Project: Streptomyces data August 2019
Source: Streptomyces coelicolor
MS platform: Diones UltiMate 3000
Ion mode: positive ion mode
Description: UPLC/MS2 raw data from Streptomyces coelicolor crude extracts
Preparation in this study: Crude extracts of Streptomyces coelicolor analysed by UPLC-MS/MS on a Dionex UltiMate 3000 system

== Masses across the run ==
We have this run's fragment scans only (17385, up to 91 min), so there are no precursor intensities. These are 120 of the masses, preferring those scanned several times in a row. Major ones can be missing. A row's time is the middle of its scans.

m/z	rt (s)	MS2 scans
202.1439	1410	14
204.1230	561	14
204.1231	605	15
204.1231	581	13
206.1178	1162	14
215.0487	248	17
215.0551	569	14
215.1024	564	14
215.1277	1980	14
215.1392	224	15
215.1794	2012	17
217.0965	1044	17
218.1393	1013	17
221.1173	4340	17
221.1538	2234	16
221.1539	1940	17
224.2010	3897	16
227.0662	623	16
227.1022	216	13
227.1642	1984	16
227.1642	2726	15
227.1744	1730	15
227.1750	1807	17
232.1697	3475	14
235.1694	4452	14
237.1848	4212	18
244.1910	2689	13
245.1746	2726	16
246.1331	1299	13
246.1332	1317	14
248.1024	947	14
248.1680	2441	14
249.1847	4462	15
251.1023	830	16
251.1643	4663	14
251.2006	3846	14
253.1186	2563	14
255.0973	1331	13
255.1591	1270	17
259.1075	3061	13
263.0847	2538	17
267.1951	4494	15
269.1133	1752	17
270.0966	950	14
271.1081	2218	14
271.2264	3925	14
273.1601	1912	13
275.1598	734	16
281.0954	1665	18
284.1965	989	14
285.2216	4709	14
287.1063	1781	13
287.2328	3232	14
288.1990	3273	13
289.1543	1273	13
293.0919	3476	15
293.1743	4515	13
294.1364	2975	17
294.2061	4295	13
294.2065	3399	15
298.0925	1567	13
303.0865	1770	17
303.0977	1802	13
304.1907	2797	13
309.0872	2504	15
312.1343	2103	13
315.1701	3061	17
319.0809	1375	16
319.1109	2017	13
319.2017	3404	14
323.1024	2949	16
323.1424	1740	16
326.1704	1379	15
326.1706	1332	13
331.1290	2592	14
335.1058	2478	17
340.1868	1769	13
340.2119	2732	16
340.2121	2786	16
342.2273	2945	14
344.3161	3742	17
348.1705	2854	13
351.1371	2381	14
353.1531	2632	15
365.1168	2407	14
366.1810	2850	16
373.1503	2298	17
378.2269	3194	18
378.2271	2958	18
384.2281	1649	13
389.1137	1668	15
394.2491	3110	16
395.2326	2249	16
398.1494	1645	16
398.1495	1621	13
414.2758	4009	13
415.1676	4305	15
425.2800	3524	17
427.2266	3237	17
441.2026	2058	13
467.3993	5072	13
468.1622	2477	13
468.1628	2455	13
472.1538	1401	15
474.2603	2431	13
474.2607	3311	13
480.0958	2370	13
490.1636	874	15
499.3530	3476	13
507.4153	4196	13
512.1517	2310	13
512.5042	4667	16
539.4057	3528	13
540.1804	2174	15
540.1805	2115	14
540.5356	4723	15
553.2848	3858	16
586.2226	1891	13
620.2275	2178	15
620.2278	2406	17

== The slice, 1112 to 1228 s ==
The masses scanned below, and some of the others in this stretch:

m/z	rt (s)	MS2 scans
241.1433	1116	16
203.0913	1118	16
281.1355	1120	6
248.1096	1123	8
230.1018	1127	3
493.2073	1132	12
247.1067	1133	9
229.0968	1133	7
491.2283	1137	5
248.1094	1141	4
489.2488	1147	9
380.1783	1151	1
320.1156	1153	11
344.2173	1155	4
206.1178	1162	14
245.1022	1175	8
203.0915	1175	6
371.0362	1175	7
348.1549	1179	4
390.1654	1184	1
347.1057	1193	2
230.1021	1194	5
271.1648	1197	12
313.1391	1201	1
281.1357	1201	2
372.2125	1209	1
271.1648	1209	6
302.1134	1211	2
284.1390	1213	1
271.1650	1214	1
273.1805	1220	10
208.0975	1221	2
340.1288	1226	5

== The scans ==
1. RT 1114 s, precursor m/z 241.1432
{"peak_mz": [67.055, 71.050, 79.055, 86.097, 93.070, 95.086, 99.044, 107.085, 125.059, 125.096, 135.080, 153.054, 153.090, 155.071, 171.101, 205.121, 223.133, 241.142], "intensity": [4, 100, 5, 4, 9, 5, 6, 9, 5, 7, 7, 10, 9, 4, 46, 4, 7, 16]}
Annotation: Ion C13H21O4+, likely [M+H]+ of C13H20O4; structure open.
Fragment ions: 241.142 C13H21O4+ (precursor); 223.133 C13H19O3+ (H2O lost); 205.121 C13H17O2+ (2 H2O lost); 171.101 C9H15O3+ (C4H6O lost); 155.071 C8H11O3+ (C5H10O lost); 153.090 C9H13O2+ (C4H8O2 lost); 153.054 C8H9O3+ (C5H12O lost); 135.080 C9H11O+; 125.096 C8H13O+; 125.059 C7H9O2+; 107.085 C8H11+; 99.044 C5H7O2+; 95.086 C7H11+; 93.070 C7H9+; 79.055 C6H7+; 71.050 C4H7O+

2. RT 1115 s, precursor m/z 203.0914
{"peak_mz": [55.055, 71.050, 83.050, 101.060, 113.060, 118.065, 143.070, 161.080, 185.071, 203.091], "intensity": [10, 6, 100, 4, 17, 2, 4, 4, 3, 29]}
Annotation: Ion C9H15O5+, likely [M+H]+ of C9H14O5; structure open. Class: Carboxylic acids and derivatives.
Possible structures (probability): CC(=O)OCC12COC(C)(OC1)OC2 as [M+H]+ 0.14; [3-(acetyloxymethyl)oxetan-3-yl]methyl acetate, CC(=O)OCC1(COC(C)=O)COC1 as [M+H]+ 0.14; CC(=O)OCC(CO)(CO)COC(C)=O as [M+H-H2O]+ 0.10; other 0.62
Fragment ions: 203.091 C9H15O5+ (precursor); 113.060 C6H9O2+ (C3H6O3 lost); 83.050 C5H7O+; 71.050 C4H7O+; 55.055 C4H7+

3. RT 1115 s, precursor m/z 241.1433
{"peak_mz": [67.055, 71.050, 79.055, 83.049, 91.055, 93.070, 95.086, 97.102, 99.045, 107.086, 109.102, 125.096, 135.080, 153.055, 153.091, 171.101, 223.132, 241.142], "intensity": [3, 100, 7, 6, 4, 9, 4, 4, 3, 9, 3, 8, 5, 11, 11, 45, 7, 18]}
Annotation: Ion C13H21O4+, likely [M+H]+ of C13H20O4; structure open.
Fragment ions: 241.142 C13H21O4+ (precursor); 223.132 C13H19O3+ (H2O lost); 171.101 C9H15O3+ (C4H6O lost); 153.091 C9H13O2+ (C4H8O2 lost); 153.055 C8H9O3+ (C5H12O lost); 135.080 C9H11O+; 125.096 C8H13O+; 107.086 C8H11+; 97.102 C7H13+; 93.070 C7H9+; 91.055 C7H7+; 83.049 C5H7O+; 79.055 C6H7+; 71.050 C4H7O+

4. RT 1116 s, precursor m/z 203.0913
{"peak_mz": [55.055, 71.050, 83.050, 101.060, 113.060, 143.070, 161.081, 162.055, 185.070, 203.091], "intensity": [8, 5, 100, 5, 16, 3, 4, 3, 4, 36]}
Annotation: Ion C9H15O5+, likely [M+H]+ of C9H14O5; structure open. Class: Carboxylic acids and derivatives.
Possible structures (probability): CC(=O)OCC12COC(C)(OC1)OC2 as [M+H]+ 0.14; [3-(acetyloxymethyl)oxetan-3-yl]methyl acetate, CC(=O)OCC1(COC(C)=O)COC1 as [M+H]+ 0.14; CC(=O)OCC(CO)(CO)COC(C)=O as [M+H-H2O]+ 0.10; other 0.62
Fragment ions: 203.091 C9H15O5+ (precursor); 113.060 C6H9O2+ (C3H6O3 lost); 101.060 C5H9O2+; 83.050 C5H7O+; 71.050 C4H7O+; 55.055 C4H7+

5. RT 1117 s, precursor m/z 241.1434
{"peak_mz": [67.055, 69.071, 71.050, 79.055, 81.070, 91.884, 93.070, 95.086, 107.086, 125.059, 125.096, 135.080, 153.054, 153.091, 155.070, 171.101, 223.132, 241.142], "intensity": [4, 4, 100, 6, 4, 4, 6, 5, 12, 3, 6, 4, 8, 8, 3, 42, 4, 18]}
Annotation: Ion C13H21O4+, likely [M+H]+ of C13H20O4; structure open.
Fragment ions: 241.142 C13H21O4+ (precursor); 171.101 C9H15O3+ (C4H6O lost); 153.091 C9H13O2+ (C4H8O2 lost); 153.054 C8H9O3+ (C5H12O lost); 125.096 C8H13O+; 107.086 C8H11+; 95.086 C7H11+; 93.070 C7H9+; 79.055 C6H7+; 71.050 C4H7O+; 67.055 C5H7+

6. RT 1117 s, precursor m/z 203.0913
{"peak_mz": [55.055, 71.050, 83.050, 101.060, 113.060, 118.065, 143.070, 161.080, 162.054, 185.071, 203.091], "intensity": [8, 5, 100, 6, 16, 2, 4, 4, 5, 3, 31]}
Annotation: Ion C9H15O5+, likely [M+H]+ of C9H14O5; structure open. Class: Carboxylic acids and derivatives.
Possible structures (probability): CC(=O)OCC12COC(C)(OC1)OC2 as [M+H]+ 0.14; [3-(acetyloxymethyl)oxetan-3-yl]methyl acetate, CC(=O)OCC1(COC(C)=O)COC1 as [M+H]+ 0.14; CC(=O)OCC(CO)(CO)COC(C)=O as [M+H-H2O]+ 0.10; other 0.62
Fragment ions: 203.091 C9H15O5+ (precursor); 143.070 C7H11O3+ (C2H4O2 lost); 113.060 C6H9O2+ (C3H6O3 lost); 101.060 C5H9O2+; 83.050 C5H7O+; 71.050 C4H7O+; 55.055 C4H7+

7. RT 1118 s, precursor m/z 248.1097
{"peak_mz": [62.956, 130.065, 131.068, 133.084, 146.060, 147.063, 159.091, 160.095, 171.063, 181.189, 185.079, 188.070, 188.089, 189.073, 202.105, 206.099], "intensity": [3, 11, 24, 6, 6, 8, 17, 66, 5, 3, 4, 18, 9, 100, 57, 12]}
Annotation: Best ion formula, uncertain: C13H15N2O3+. The selected precursor is its M+1 isotope peak.

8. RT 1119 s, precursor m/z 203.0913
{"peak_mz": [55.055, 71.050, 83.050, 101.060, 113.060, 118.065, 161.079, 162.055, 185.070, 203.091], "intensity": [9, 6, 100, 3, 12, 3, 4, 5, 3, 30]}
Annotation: Ion C9H15O5+, likely [M+H]+ of C9H14O5; structure open. Class: Carboxylic acids and derivatives.
Possible structures (probability): CC(=O)OCC12COC(C)(OC1)OC2 as [M+H]+ 0.14; [3-(acetyloxymethyl)oxetan-3-yl]methyl acetate, CC(=O)OCC1(COC(C)=O)COC1 as [M+H]+ 0.14; CC(=O)OCC(CO)(CO)COC(C)=O as [M+H-H2O]+ 0.10; other 0.62
Fragment ions: 203.091 C9H15O5+ (precursor); 113.060 C6H9O2+ (C3H6O3 lost); 83.050 C5H7O+; 71.050 C4H7O+; 55.055 C4H7+

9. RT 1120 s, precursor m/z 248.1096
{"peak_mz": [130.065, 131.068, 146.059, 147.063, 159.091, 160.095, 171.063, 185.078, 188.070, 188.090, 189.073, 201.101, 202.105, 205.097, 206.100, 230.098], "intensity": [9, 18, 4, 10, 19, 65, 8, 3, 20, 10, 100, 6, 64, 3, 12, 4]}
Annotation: Best ion formula, uncertain: C13H15N2O3+. The selected precursor is its M+1 isotope peak.

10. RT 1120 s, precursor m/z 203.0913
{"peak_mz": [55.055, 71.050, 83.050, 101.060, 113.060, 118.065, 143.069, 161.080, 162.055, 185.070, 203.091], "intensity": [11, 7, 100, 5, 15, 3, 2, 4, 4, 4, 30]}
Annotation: Ion C9H15O5+, likely [M+H]+ of C9H14O5; structure open. Class: Carboxylic acids and derivatives.
Possible structures (probability): CC(=O)OCC12COC(C)(OC1)OC2 as [M+H]+ 0.14; [3-(acetyloxymethyl)oxetan-3-yl]methyl acetate, CC(=O)OCC1(COC(C)=O)COC1 as [M+H]+ 0.14; CC(=O)OCC(CO)(CO)COC(C)=O as [M+H-H2O]+ 0.10; other 0.62
Fragment ions: 203.091 C9H15O5+ (precursor); 161.080 C7H13O4+ (C2H2O lost); 113.060 C6H9O2+ (C3H6O3 lost); 101.060 C5H9O2+; 83.050 C5H7O+; 71.050 C4H7O+; 55.055 C4H7+

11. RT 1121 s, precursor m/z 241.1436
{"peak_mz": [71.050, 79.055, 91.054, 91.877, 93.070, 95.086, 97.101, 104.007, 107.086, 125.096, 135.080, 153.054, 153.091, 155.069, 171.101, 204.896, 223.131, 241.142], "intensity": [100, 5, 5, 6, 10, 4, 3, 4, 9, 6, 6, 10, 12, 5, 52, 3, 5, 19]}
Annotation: Ion C13H21O4+, likely [M+H]+ of C13H20O4; structure open.
Fragment ions: 241.142 C13H21O4+ (precursor); 223.131 C13H19O3+ (H2O lost); 171.101 C9H15O3+ (C4H6O lost); 155.069 C8H11O3+ (C5H10O lost); 153.091 C9H13O2+ (C4H8O2 lost); 153.054 C8H9O3+ (C5H12O lost); 135.080 C9H11O+; 125.096 C8H13O+; 107.086 C8H11+; 95.086 C7H11+; 93.070 C7H9+; 91.054 C7H7+; 79.055 C6H7+; 71.050 C4H7O+

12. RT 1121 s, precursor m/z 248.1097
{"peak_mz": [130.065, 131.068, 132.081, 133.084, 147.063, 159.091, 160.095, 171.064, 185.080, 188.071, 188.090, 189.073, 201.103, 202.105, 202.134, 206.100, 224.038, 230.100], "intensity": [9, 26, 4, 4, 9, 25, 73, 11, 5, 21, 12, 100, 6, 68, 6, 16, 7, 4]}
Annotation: Best ion formula, uncertain: C13H15N2O3+. The selected precursor is its M+1 isotope peak.

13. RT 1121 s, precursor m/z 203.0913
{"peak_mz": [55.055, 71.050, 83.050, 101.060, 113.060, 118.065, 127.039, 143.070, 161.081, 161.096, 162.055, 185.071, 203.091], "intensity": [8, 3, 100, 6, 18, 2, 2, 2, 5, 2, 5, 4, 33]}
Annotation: Ion C9H15O5+, likely [M+H]+ of C9H14O5; structure open. Class: Carboxylic acids and derivatives.
Possible structures (probability): CC(=O)OCC12COC(C)(OC1)OC2 as [M+H]+ 0.14; [3-(acetyloxymethyl)oxetan-3-yl]methyl acetate, CC(=O)OCC1(COC(C)=O)COC1 as [M+H]+ 0.14; CC(=O)OCC(CO)(CO)COC(C)=O as [M+H-H2O]+ 0.10; other 0.62
Fragment ions: 203.091 C9H15O5+ (precursor); 161.081 C7H13O4+ (C2H2O lost); 113.060 C6H9O2+ (C3H6O3 lost); 101.060 C5H9O2+; 83.050 C5H7O+; 55.055 C4H7+

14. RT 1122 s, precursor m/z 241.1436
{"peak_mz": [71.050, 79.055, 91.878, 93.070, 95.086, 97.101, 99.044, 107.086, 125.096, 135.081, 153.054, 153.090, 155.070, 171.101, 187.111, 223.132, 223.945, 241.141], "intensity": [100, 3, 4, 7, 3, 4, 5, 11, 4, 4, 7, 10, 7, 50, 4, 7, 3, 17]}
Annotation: Ion C13H21O4+, likely [M+H]+ of C13H20O4; structure open.
Fragment ions: 241.141 C13H21O4+ (precursor); 223.132 C13H19O3+ (H2O lost); 187.111 C13H15O+ (3 H2O lost); 171.101 C9H15O3+ (C4H6O lost); 155.070 C8H11O3+ (C5H10O lost); 153.090 C9H13O2+ (C4H8O2 lost); 153.054 C8H9O3+ (C5H12O lost); 107.086 C8H11+; 99.044 C5H7O2+; 97.101 C7H13+; 93.070 C7H9+; 71.050 C4H7O+

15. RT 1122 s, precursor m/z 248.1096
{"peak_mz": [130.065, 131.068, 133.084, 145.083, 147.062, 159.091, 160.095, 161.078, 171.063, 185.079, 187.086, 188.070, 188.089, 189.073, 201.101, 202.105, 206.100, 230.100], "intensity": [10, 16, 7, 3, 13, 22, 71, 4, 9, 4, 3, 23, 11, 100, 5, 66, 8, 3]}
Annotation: Losses from the precursor: CH2O2 to 202.105, C2H4O2 to 188.089. Small ions: 130.065 C9H8N+.

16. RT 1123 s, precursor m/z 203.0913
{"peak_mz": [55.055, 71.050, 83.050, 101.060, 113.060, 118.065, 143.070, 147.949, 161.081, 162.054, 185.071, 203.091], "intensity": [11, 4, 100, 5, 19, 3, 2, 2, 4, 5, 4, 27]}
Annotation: Ion C9H15O5+, likely [M+H]+ of C9H14O5; structure open. Class: Carboxylic acids and derivatives.
Possible structures (probability): CC(=O)OCC12COC(C)(OC1)OC2 as [M+H]+ 0.14; [3-(acetyloxymethyl)oxetan-3-yl]methyl acetate, CC(=O)OCC1(COC(C)=O)COC1 as [M+H]+ 0.14; CC(=O)OCC(CO)(CO)COC(C)=O as [M+H-H2O]+ 0.10; other 0.62
Fragment ions: 203.091 C9H15O5+ (precursor); 113.060 C6H9O2+ (C3H6O3 lost); 101.060 C5H9O2+; 83.050 C5H7O+; 71.050 C4H7O+; 55.055 C4H7+

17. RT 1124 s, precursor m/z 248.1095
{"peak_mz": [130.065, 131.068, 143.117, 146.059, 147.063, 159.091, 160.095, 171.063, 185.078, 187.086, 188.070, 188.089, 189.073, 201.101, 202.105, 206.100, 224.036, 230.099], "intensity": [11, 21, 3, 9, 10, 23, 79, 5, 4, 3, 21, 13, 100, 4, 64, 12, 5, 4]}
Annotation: Losses from the precursor: C2H2O to 206.100, CH2O2 to 202.105, C2H4O2 to 188.089. Small ions: 130.065 C9H8N+.

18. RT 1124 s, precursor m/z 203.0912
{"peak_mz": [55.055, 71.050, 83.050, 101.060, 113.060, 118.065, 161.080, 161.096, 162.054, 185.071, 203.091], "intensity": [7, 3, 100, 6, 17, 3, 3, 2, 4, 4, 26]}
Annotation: Ion C9H15O5+, likely [M+H]+ of C9H14O5; structure open.
Possible structures (probability): CC(=O)OCC12COC(C)(OC1)OC2 as [M+H]+ 0.14; [3-(acetyloxymethyl)oxetan-3-yl]methyl acetate, CC(=O)OCC1(COC(C)=O)COC1 as [M+H]+ 0.14; CC(=O)OCC(CO)(CO)COC(C)=O as [M+H-H2O]+ 0.10; other 0.62
Fragment ions: 203.091 C9H15O5+ (precursor); 113.060 C6H9O2+ (C3H6O3 lost); 101.060 C5H9O2+; 83.050 C5H7O+; 55.055 C4H7+

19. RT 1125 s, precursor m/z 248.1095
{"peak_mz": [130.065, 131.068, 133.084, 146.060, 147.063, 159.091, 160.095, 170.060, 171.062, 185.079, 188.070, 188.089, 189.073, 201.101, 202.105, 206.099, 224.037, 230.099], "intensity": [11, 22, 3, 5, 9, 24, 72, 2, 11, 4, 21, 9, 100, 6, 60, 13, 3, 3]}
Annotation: Best ion formula, uncertain: C13H15N2O3+. The selected precursor is its M+1 isotope peak.

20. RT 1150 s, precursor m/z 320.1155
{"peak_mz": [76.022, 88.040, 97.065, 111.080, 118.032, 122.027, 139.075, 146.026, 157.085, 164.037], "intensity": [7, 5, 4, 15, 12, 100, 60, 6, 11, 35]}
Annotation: Ion C13H22NO6S+, likely [M+H]+ of C13H21NO6S; structure open. Class: Carboxylic acids and derivatives.
Fragment ions: 164.037 C5H10NO3S+; 157.085 C8H13O3+; 146.026 C5H8NO2S+; 139.075 C8H11O2+; 122.027 C3H8NO2S+; 118.032 C4H8NOS+; 111.080 C7H11O+; 88.040 C3H6NO2+; 76.022 C2H6NS+

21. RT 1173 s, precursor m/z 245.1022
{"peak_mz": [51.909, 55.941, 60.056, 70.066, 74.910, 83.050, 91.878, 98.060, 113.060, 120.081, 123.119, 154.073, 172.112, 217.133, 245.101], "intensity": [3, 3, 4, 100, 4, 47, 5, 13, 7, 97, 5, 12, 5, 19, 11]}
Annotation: Losses from the precursor: C6H10O5 to 83.050. Small ions: 120.081 C8H10N+, 70.066 C4H8N+. Possible markers: 120.081 (phenylalanine immonium), 70.066 (proline immonium). Formula candidates: C12H13N4O2+, score 0.22.

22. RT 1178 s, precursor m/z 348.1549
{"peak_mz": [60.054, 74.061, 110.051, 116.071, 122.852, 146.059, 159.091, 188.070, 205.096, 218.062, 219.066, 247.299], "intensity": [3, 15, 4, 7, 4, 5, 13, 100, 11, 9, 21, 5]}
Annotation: Formula candidates: C17H22N3O5+, score 0.55. If right, neutral C17H21N3O5, [M+H]+. Assuming C17H22N3O5+: assigned product ions: 219.066 C12H11O4+, 218.062 C15H8NO+, 205.096 C11H13N2O2+, 188.070 C11H10NO2+, 159.091 C10H11N2+, 146.059 C9H8NO+, 116.071 C5H10NO2+, 74.061 C3H8NO+.

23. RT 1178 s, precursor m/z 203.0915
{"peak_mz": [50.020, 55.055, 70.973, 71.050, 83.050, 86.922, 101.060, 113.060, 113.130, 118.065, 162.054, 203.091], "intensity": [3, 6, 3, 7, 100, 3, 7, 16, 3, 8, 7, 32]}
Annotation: Ion C9H15O5+, likely [M+H]+ of C9H14O5; structure open. Class: Carboxylic acids and derivatives.
Possible structures (probability): CC(=O)OCC12COC(C)(OC1)OC2 as [M+H]+ 0.14; [3-(acetyloxymethyl)oxetan-3-yl]methyl acetate, CC(=O)OCC1(COC(C)=O)COC1 as [M+H]+ 0.14; CC(=O)OCC(CO)(CO)COC(C)=O as [M+H-H2O]+ 0.10; other 0.62
Fragment ions: 203.091 C9H15O5+ (precursor); 113.060 C6H9O2+ (C3H6O3 lost); 101.060 C5H9O2+; 83.050 C5H7O+; 71.050 C4H7O+; 55.055 C4H7+

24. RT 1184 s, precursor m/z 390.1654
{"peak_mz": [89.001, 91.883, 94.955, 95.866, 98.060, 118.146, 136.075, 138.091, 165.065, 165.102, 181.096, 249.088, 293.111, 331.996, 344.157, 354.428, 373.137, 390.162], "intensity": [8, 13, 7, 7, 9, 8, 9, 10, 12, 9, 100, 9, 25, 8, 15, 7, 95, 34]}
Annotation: Ion C19H24N3O6+, likely [M+H]+ of C19H23N3O6; structure open. Class: Carboxylic acids and derivatives. A better scan would help confirm this.
Fragment ions: 390.162 C19H24N3O6+ (precursor); 373.137 C19H21N2O6+ (NH3 lost); 344.157 C18H22N3O4+ (CH2O2 lost); 293.111 C14H17N2O5+ (C5H7NO lost); 249.088 C12H13N2O4+; 181.096 C9H13N2O2+; 165.102 C9H13N2O+; 165.065 C8H9N2O2+; 138.091 C8H12NO+; 136.075 C8H10NO+; 98.060 C5H8NO+

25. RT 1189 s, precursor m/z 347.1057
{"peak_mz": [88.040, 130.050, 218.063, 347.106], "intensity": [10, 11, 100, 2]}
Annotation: Best ion formula, uncertain: C17H19N2O4S+.
Fragment ions: 347.106 C17H19N2O4S+ (precursor); 218.063 C12H12NOS+; 130.050 C5H8NO3+; 88.040 C3H6NO2+

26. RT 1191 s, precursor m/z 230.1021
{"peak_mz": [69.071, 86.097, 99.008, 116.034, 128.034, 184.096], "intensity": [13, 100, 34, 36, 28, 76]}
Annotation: Tentatively 2-[[(Z)-3-carboxyprop-2-enoyl]amino]-3-methylpentanoic acid, CCC(C)C(NC(=O)C=CC(=O)O)C(=O)O or a related isomer (C10H15NO5, [M+H]+). Class: Carboxylic acids and derivatives.
Possible structures for C10H15NO5 [M+H]+ (probability): 2-[[(Z)-3-carboxyprop-2-enoyl]amino]-3-methylpentanoic acid, CCC(C)C(NC(=O)C=CC(=O)O)C(=O)O 0.40; other 0.60
Fragment ions: 184.096 C9H14NO3+ (CH2O2 lost); 128.034 C5H6NO3+; 116.034 C4H6NO3+; 99.008 C4H3O3+; 86.097 C5H12N+; 69.071 C5H9+

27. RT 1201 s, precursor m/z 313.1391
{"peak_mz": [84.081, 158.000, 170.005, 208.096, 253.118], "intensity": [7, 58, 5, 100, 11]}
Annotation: Losses from the precursor: C2H4O2 to 253.118. Small ions: 84.081 C5H10N+. Formula candidates: C14H21N2O6+, score 0.29.

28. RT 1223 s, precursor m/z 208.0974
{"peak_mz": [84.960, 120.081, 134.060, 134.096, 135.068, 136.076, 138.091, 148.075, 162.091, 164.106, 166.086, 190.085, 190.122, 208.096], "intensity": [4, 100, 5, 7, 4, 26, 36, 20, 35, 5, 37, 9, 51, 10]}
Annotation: [M+H]+ of C11H13NO3; probably N-acetylphenylalanine, CC(=O)NC(Cc1ccccc1)C(=O)O or a near isomer.
Possible structures for C11H13NO3 [M+H]+ (probability): N-acetylphenylalanine, CC(=O)NC(Cc1ccccc1)C(=O)O 0.44; other 0.56
Fragment ions: 208.096 C11H14NO3+ (precursor); 190.085 C11H12NO2+ (H2O lost); 166.086 C9H12NO2+ (C2H2O lost); 164.106 C10H14NO+ (CO2 lost); 162.091 C10H12NO+ (CH2O2 lost); 148.075 C9H10NO+ (C2H4O2 lost); 138.091 C8H12NO+ (C3H2O2 lost); 136.076 C8H10NO+ (C3H4O2 lost); 134.096 C9H12N+ (C2H2O3 lost); 134.060 C8H8NO+ (C3H6O2 lost); 120.081 C8H10N+ (C3H4O3 lost)

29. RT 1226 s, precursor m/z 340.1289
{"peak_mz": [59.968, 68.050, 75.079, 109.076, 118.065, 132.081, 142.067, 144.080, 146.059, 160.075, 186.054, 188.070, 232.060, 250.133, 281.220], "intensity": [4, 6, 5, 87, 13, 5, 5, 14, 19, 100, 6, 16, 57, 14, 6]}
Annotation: Ion C18H18N3O4+, likely [M+H]+ of C18H17N3O4; structure open.
Fragment ions: 250.133 C16H16N3+ (C2H2O4 lost); 232.060 C12H10NO4+; 188.070 C11H10NO2+; 186.054 C11H8NO2+; 160.075 C10H10NO+; 146.059 C9H8NO+; 144.080 C10H10N+; 132.081 C9H10N+; 118.065 C8H8N+; 109.076 C6H9N2+; 68.050 C4H6N+

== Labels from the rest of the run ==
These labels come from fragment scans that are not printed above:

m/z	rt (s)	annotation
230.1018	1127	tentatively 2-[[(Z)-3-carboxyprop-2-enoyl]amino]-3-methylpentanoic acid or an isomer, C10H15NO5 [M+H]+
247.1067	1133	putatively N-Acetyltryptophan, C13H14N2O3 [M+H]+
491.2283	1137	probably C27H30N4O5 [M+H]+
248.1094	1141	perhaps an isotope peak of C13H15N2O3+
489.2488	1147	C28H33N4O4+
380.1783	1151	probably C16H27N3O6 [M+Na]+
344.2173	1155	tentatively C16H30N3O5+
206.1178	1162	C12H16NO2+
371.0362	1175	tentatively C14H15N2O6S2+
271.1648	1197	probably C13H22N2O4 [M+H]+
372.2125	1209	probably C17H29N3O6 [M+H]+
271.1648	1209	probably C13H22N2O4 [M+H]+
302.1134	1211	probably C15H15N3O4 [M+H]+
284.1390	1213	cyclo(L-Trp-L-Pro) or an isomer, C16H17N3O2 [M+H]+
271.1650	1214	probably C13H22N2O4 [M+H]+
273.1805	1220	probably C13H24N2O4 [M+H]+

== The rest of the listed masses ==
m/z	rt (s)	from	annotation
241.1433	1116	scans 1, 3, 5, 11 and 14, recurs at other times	probably C13H20O4 [M+H]+ (perhaps background, or a peak's tail)
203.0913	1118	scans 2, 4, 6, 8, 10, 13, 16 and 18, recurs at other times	probably C9H14O5 [M+H]+ (perhaps background, or a peak's tail)
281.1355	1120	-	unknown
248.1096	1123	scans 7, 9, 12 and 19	perhaps an isotope peak of C13H15N2O3+
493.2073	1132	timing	probably [2M+H]+ of the molecule that gives 247.1067 (putatively N-Acetyltryptophan)
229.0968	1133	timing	probably [M+H-H2O]+ of the molecule that gives 247.1067 (putatively N-Acetyltryptophan)
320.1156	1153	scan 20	probably C13H21NO6S [M+H]+
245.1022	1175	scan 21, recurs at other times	unknown (perhaps background, or a peak's tail)
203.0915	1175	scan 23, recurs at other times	probably C9H14O5 [M+H]+ (perhaps background, or a peak's tail)
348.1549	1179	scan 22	unknown
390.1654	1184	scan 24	probably C19H23N3O6 [M+H]+
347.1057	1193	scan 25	tentatively C17H19N2O4S+
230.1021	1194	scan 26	tentatively 2-[[(Z)-3-carboxyprop-2-enoyl]amino]-3-methylpentanoic acid or an isomer, C10H15NO5 [M+H]+
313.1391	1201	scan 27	unknown
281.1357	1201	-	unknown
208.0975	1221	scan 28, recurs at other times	likely N-acetylphenylalanine or an isomer, C11H13NO3 [M+H]+ (perhaps background, or a peak's tail)
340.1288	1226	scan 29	probably C18H17N3O4 [M+H]+

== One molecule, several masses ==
- At 1133 s, 3 masses probably come from one molecule, putatively N-Acetyltryptophan (C13H14N2O3): 247.1067 [M+H]+, 229.0968 [M+H-H2O]+ and 493.2073 [2M+H]+.